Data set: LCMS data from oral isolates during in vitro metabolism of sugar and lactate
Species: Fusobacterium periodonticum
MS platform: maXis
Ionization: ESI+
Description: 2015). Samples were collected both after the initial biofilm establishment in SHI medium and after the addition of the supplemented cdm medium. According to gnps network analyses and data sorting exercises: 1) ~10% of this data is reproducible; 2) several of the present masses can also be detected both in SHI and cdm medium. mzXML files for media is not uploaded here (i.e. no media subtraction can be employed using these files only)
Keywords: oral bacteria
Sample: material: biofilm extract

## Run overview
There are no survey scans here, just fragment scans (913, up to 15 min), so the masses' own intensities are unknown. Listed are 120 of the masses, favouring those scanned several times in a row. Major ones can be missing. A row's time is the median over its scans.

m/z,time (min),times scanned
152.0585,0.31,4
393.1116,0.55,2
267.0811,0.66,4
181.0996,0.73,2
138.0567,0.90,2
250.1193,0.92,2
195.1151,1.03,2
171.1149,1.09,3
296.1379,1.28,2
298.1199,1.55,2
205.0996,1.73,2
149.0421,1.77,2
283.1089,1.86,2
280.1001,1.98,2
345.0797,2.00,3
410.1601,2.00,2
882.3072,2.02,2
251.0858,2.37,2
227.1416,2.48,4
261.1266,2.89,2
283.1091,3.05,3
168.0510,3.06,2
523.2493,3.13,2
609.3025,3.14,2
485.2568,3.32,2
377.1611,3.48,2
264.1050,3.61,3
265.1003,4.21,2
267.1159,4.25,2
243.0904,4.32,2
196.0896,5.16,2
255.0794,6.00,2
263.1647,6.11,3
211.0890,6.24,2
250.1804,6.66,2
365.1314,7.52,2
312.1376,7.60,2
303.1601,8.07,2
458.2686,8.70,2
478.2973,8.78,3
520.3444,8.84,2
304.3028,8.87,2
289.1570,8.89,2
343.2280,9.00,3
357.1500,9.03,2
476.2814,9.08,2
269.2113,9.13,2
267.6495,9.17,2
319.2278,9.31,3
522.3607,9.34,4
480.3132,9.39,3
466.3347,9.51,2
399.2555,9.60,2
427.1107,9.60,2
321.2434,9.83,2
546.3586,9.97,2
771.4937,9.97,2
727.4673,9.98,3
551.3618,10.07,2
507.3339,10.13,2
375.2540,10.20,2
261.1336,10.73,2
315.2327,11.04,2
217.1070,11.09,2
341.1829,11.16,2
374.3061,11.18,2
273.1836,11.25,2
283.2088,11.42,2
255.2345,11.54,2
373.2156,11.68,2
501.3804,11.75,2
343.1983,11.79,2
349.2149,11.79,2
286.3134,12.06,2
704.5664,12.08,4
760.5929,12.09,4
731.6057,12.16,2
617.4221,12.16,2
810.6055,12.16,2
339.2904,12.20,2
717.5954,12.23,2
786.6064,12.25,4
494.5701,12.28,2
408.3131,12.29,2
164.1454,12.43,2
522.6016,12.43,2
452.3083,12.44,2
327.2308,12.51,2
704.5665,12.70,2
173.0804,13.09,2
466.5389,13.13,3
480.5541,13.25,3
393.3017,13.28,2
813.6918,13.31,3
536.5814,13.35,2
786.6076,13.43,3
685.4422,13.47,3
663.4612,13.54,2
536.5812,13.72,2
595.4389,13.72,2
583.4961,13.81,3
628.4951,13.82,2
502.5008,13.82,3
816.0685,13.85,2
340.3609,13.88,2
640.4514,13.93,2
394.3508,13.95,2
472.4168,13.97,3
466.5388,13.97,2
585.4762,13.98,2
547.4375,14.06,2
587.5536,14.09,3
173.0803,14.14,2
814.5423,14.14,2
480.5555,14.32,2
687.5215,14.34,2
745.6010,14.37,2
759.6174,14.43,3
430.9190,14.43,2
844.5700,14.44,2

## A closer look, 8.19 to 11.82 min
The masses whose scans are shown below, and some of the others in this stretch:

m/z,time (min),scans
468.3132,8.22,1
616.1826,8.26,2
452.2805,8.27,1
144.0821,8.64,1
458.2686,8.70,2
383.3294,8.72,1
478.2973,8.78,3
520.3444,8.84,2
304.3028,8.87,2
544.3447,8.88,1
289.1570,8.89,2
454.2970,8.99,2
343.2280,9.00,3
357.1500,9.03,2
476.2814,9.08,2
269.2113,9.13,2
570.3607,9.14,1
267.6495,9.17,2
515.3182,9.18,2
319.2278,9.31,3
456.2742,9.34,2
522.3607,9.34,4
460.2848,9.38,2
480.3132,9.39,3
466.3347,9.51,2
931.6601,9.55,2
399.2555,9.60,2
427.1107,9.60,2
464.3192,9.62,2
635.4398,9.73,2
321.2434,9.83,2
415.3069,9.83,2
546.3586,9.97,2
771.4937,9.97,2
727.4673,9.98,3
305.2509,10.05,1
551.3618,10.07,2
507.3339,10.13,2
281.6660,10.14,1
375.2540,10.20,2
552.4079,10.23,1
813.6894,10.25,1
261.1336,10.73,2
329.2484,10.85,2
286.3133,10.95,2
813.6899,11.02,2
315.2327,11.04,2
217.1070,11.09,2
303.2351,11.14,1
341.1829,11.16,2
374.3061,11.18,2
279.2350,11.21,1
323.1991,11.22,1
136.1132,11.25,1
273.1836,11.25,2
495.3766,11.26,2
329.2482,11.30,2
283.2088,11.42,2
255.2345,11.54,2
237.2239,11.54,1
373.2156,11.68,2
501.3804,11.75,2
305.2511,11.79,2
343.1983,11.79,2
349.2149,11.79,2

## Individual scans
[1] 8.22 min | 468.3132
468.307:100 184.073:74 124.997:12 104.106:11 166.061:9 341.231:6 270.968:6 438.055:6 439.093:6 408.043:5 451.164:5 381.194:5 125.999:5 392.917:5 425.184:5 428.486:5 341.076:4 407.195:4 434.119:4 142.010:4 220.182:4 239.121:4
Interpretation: The ion is C22H47NO7P+. (p = 0.93). Class: Glycerophospholipids.
Peak assignments: 468.307 C22H47NO7P+ (precursor); 184.073 C5H15NO4P+; 166.061 C5H13NO3P+; 104.106 C5H14NO+

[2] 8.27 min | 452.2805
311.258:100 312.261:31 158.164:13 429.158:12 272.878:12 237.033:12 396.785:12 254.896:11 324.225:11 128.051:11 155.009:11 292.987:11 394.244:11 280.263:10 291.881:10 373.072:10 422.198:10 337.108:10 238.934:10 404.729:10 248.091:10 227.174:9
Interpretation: Fragments are those of a lysophosphatidylethanolamine. Mass fits LPE 16:1, C21H42NO7P, as [M+H]+.
Peak assignments: 311.258 C19H35O3+ (C2H8NO4P lost); 280.263 C18H34NO+ (C3H9O6P lost); 155.009 C3H8O5P+

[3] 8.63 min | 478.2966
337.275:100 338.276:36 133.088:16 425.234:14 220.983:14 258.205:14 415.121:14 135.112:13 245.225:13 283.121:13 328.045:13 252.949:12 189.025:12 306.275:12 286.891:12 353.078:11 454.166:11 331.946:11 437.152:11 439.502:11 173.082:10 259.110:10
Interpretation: LPE 18:2, C23H44NO7P, [M+H]+; lysophosphatidylethanolamine by its class-specific fragments. The chain is known only by its carbons and double bonds.
Peak assignments: 337.275 C21H37O3+ (C2H8NO4P lost); 258.205 C14H28NO3+; 245.225 C18H29+; 220.983 C6H6O7P+; 173.082 C8H13O4+

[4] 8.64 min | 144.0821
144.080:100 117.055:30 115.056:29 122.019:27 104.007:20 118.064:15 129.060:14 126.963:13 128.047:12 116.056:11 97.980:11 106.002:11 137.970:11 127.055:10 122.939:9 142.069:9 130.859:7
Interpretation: Ion formula probably C10H10N+.

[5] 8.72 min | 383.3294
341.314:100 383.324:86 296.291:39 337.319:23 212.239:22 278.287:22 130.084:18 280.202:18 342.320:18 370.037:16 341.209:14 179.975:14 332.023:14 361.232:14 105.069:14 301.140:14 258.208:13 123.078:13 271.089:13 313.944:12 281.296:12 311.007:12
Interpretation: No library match. Candidate ion formulas, none certain: C22H43N2O3+, score 0.21. Neutral losses: C2H2O to 341.314, CH2O2 to 337.319.

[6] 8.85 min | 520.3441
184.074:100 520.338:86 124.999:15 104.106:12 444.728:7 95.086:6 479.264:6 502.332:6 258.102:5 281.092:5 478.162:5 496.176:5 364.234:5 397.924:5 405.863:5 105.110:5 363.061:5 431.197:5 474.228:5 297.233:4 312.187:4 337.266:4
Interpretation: lysophosphatidylcholine; LPC 18:2; C26H50NO7P; [M+H]+.
Peak assignments: 520.338 C26H51NO7P+ (precursor); 502.332 C26H49NO6P+ (H2O lost); 281.092 C14H18O4P+; 124.999 C2H6O4P+; 104.106 C5H14NO+; 95.086 C7H11+

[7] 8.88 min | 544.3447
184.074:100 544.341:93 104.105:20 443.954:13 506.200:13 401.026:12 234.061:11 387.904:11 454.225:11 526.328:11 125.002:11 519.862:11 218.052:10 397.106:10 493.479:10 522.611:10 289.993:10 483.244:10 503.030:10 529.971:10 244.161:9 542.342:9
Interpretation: LPC 20:4, C28H50NO7P, [M+H]+; lysophosphatidylcholine by its class-specific fragments.
Peak assignments: 544.341 C28H51NO7P+ (precursor); 526.328 C28H49NO6P+ (H2O lost); 104.105 C5H14NO+

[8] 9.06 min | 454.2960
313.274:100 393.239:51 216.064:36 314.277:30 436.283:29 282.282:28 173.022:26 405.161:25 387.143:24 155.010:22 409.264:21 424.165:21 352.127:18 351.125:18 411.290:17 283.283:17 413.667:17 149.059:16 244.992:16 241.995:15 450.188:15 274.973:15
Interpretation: [M+H]+ of LPE 16:0, C21H44NO7P (rule-based lipid annotation).
Peak assignments: 436.283 C21H43NO6P+ (H2O lost); 411.290 C20H44O6P+ (HNCO lost); 393.239 C19H38O6P+ (C2H7NO lost); 313.274 C19H37O3+ (C2H8NO4P lost); 155.010 C3H8O5P+; 149.059 C9H9O2+

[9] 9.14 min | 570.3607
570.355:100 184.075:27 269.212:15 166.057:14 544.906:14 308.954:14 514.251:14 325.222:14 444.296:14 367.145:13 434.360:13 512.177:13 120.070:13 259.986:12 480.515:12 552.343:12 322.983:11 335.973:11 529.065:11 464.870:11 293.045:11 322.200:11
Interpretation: lysophosphatidylcholine; LPC 22:5; C30H52NO7P; [M+H]+.
Peak assignments: 570.355 C30H53NO7P+ (precursor); 552.343 C30H51NO6P+ (H2O lost); 434.360 C27H48NO3+ (C3H5O4P lost); 322.200 C18H28NO4+; 269.212 C16H29O3+

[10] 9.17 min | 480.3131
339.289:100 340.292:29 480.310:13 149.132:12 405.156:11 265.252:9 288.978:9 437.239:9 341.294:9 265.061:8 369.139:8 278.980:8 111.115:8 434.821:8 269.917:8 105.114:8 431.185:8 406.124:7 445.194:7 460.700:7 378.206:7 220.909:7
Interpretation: lysophosphatidylethanolamine; LPE 18:1; C23H46NO7P; [M+H]+.
Peak assignments: 480.310 C23H47NO7P+ (precursor); 378.206 C17H33NO6P+ (C6H14O lost); 339.289 C21H39O3+ (C2H8NO4P lost); 265.252 C18H33O+; 149.132 C11H17+; 111.115 C8H15+

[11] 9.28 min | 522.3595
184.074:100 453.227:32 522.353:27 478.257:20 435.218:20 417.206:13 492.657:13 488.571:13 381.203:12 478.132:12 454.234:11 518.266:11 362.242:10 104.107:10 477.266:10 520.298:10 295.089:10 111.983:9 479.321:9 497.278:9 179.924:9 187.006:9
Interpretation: lysophosphatidylcholine; LPC 18:1; C26H52NO7P; [M+H]+.
Peak assignments: 522.353 C26H53NO7P+ (precursor); 381.203 C17H34O7P+ (C9H19N lost); 362.242 C18H37NO4P+ (C8H16O3 lost); 104.107 C5H14NO+

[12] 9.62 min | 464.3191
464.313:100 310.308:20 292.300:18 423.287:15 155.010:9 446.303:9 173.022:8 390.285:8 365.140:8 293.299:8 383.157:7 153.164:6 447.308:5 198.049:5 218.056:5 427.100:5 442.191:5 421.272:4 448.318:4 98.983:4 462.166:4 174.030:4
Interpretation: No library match. Candidate ion formulas, none certain: C23H47NO6P+, score 0.08. Neutral losses: H2O to 446.303. By mass alone: 153.164 C11H21+.

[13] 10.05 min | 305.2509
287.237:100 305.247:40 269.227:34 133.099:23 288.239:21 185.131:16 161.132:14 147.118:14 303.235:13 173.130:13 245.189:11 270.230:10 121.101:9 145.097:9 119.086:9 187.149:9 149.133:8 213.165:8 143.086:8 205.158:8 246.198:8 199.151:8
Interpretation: Ion C20H33O2+, likely [M+H]+ of C20H32O2; structure open. (p = 0.85).
Peak assignments: 305.247 C20H33O2+ (precursor); 287.237 C20H31O+ (H2O lost); 269.227 C20H29+ (2 H2O lost); 245.189 C17H25O+ (C3H8O lost); 205.158 C14H21O+ (C6H12O lost); 187.149 C14H19+ (C6H14O2 lost); 173.130 C13H17+ (C7H16O2 lost); 161.132 C12H17+ (C8H16O2 lost); 149.133 C11H17+ (C9H16O2 lost); 147.118 C11H15+ (C9H18O2 lost); 143.086 C11H11+; 133.099 C10H13+ (C10H20O2 lost); 121.101 C9H13+ (C11H20O2 lost); 119.086 C9H11+ (C11H22O2 lost)
Ranked candidates for C20H32O2 [M+H]+: mestanolone, CC12CCC(=O)CC1CCC1C2CCC2(C)C1CCC2(C)O, p=46%; other, p=54%

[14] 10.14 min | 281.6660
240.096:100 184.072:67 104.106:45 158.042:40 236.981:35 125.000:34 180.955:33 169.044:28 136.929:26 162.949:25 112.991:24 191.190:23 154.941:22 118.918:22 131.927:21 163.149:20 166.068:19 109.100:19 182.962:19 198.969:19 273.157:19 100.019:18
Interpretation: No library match. No formula scored well.

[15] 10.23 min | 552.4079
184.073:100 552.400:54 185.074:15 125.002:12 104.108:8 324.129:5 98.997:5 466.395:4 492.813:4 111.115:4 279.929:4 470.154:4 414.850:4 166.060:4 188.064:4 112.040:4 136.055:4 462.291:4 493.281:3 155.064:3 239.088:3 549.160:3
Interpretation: Ion C28H59NO7P+, likely [M+H]+ of C28H58NO7P; structure open. (p = 0.91). Class: Glycerophospholipids.
Peak assignments: 552.400 C28H59NO7P+ (precursor); 184.073 C5H15NO4P+; 111.115 C8H15+; 104.108 C5H14NO+

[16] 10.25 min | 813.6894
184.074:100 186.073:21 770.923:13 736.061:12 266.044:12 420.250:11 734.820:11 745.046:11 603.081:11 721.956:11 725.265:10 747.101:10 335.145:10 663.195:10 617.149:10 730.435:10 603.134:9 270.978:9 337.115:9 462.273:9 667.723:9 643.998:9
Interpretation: Fragments are those of a sphingomyelin. Mass fits SM 42:2;O2, C47H93N2O6P, as [M+H]+.

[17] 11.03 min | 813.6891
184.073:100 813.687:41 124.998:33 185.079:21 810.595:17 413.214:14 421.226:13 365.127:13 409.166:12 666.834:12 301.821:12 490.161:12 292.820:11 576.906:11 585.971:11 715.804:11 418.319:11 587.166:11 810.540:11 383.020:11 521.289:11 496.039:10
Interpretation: SM 42:2;O2, C47H93N2O6P, [M+H]+; sphingomyelin by its class-specific fragments.
Peak assignments: 813.687 C47H94N2O6P+ (precursor); 184.073 C5H15NO4P+

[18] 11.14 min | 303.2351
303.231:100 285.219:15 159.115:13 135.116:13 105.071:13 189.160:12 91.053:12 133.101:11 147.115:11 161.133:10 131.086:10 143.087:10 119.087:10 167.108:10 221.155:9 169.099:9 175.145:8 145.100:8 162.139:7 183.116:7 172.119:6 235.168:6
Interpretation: The ion is C20H31O2+. (p = 0.98).
Peak assignments: 303.231 C20H31O2+ (precursor); 285.219 C20H29O+ (H2O lost); 235.168 C15H23O2+ (C5H8 lost); 221.155 C14H21O2+ (C6H10 lost); 161.133 C12H17+ (C8H14O2 lost); 159.115 C12H15+ (C8H16O2 lost); 147.115 C11H15+ (C9H16O2 lost); 145.100 C11H13+ (C9H18O2 lost); 135.116 C10H15+ (C10H16O2 lost); 133.101 C10H13+ (C10H18O2 lost); 131.086 C10H11+ (C10H20O2 lost); 119.087 C9H11+ (C11H20O2 lost); 105.071 C8H9+ (C12H22O2 lost); 91.053 C7H7+

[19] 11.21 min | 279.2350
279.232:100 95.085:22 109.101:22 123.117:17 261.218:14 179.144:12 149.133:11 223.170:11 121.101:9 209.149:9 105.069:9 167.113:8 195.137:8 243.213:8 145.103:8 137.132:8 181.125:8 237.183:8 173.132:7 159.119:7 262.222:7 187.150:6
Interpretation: The ion is C18H31O2+. (p = 1.00).
Peak assignments: 279.232 C18H31O2+ (precursor); 261.218 C18H29O+ (H2O lost); 243.213 C18H27+ (2 H2O lost); 237.183 C15H25O2+ (C3H6 lost); 223.170 C14H23O2+ (C4H8 lost); 195.137 C12H19O2+ (C6H12 lost); 179.144 C12H19O+ (C6H12O lost); 149.133 C11H17+ (C7H14O2 lost); 137.132 C10H17+ (C8H14O2 lost); 123.117 C9H15+ (C9H16O2 lost); 121.101 C9H13+ (C9H18O2 lost); 109.101 C8H13+ (C10H18O2 lost); 105.069 C8H9+ (C10H22O2 lost); 95.085 C7H11+ (C11H20O2 lost)

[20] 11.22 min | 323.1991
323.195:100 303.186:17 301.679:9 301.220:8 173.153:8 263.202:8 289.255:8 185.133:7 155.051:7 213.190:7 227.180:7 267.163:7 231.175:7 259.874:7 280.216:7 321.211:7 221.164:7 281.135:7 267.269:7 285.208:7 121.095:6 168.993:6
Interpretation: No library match. No formula scored well. By mass alone: 121.095 C4H13N2O2+.

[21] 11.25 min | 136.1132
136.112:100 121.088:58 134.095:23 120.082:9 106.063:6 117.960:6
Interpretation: The ion is C9H14N+. (p = 1.00). Class: Pyridines and derivatives.
Peak assignments: 136.112 C9H14N+ (precursor); 120.082 C8H10N+ (CH4 lost); 106.063 C7H8N+ (C2H6 lost)

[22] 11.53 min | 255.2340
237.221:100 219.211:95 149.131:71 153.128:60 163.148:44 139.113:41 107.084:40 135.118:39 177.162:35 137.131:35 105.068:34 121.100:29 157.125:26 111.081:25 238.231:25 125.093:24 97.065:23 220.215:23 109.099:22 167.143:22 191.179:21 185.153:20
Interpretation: Ion C16H31O2+, likely [M+H]+ of C16H30O2; structure open. (p = 0.85).
Peak assignments: 237.221 C16H29O+ (H2O lost); 219.211 C16H27+ (2 H2O lost); 191.179 C14H23+; 185.153 C11H21O2+ (C5H10 lost); 177.162 C13H21+; 167.143 C11H19O+ (C5H12O lost); 153.128 C10H17O+ (C6H14O lost); 139.113 C9H15O+ (C7H16O lost); 137.131 C10H17+ (C6H14O2 lost); 135.118 C10H15+; 121.100 C9H13+; 111.081 C7H11O+ (C9H20O lost); 107.084 C8H11+; 105.068 C8H9+; 97.065 C6H9O+ (C10H22O lost)

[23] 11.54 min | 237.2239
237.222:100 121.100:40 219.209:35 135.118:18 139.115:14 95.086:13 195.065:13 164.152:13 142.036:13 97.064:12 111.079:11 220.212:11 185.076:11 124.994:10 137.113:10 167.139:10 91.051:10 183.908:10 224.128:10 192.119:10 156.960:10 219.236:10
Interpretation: Ion formula probably C16H29O+.

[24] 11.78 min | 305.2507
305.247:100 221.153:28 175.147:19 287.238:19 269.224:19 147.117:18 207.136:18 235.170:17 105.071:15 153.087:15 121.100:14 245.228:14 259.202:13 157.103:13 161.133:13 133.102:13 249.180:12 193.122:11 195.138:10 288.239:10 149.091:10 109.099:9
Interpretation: The ion is C20H33O2+. (p = 1.00).
Peak assignments: 305.247 C20H33O2+ (precursor); 287.238 C20H31O+ (H2O lost); 269.224 C20H29+ (2 H2O lost); 245.228 C18H29+ (C2H4O2 lost); 235.170 C15H23O2+ (C5H10 lost); 221.153 C14H21O2+ (C6H12 lost); 207.136 C13H19O2+ (C7H14 lost); 195.138 C12H19O2+ (C8H14 lost); 193.122 C12H17O2+ (C8H16 lost); 175.147 C13H19+ (C7H14O2 lost); 161.133 C12H17+ (C8H16O2 lost); 147.117 C11H15+ (C9H18O2 lost); 133.102 C10H13+ (C10H20O2 lost); 121.100 C9H13+ (C11H20O2 lost); 109.099 C8H13+ (C12H20O2 lost); 105.071 C8H9+

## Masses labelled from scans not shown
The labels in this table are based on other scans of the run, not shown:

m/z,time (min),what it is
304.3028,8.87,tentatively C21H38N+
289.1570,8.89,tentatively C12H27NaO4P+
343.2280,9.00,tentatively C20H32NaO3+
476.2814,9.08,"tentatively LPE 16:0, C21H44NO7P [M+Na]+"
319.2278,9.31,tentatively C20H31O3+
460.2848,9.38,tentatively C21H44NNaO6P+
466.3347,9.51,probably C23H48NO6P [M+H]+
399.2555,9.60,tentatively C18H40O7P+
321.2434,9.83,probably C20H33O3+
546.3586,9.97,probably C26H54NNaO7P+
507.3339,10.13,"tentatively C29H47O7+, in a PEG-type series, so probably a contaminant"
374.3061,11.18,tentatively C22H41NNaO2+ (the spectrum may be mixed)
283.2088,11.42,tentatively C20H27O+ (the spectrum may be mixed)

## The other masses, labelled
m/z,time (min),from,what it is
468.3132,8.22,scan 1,C22H47NO7P+
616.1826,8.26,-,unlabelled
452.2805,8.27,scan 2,"LPE 16:1, C21H42NO7P [M+H]+"
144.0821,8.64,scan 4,tentatively C10H10N+
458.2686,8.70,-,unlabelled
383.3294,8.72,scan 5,unlabelled
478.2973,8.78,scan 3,"LPE 18:2, C23H44NO7P [M+H]+"
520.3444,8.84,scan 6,"LPC 18:2, C26H50NO7P [M+H]+"
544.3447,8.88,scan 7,"LPC 20:4, C28H50NO7P [M+H]+"
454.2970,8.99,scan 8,"LPE 16:0, C21H44NO7P [M+H]+"
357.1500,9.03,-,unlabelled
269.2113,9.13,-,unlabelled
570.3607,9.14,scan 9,"LPC 22:5, C30H52NO7P [M+H]+"
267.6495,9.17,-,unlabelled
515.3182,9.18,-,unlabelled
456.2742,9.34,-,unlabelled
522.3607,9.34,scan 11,"LPC 18:1, C26H52NO7P [M+H]+"
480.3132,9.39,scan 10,"LPE 18:1, C23H46NO7P [M+H]+"
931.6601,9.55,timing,probably [2M+H]+ of the molecule that gives 466.3347 (C23H48NO6P)
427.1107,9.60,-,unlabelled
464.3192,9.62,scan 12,unlabelled
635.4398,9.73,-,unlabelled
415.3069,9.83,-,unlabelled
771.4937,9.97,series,"probably an ethoxylated polymer, one of a series with steps of C2H4O"
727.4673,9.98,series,"probably an ethoxylated polymer, one of a series with steps of C2H4O"
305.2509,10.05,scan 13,probably C20H32O2 [M+H]+
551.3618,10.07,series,"probably an ethoxylated polymer, one of a series with steps of C2H4O"
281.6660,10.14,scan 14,unlabelled
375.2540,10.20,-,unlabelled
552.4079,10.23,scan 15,probably C28H58NO7P [M+H]+
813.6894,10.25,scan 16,"SM 42:2;O2, C47H93N2O6P [M+H]+"
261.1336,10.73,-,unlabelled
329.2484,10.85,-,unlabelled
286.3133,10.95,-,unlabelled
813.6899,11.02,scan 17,"SM 42:2;O2, C47H93N2O6P [M+H]+"
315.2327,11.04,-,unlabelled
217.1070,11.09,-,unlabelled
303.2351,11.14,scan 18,C20H31O2+
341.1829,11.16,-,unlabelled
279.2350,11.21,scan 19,C18H31O2+
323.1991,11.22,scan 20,unlabelled
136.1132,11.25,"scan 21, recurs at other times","C9H14N+ (perhaps background, or a peak's tail)"
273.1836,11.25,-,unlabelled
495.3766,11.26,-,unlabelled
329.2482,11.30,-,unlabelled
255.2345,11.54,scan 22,probably C16H30O2 [M+H]+
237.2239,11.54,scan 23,tentatively C16H29O+
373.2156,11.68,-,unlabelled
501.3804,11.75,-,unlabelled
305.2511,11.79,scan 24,C20H33O2+
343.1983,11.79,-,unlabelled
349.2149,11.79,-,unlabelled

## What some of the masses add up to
- At 9.51 min, 2 masses probably come from one molecule, C23H48NO6P: 466.3347 [M+H]+ and 931.6601 [2M+H]+.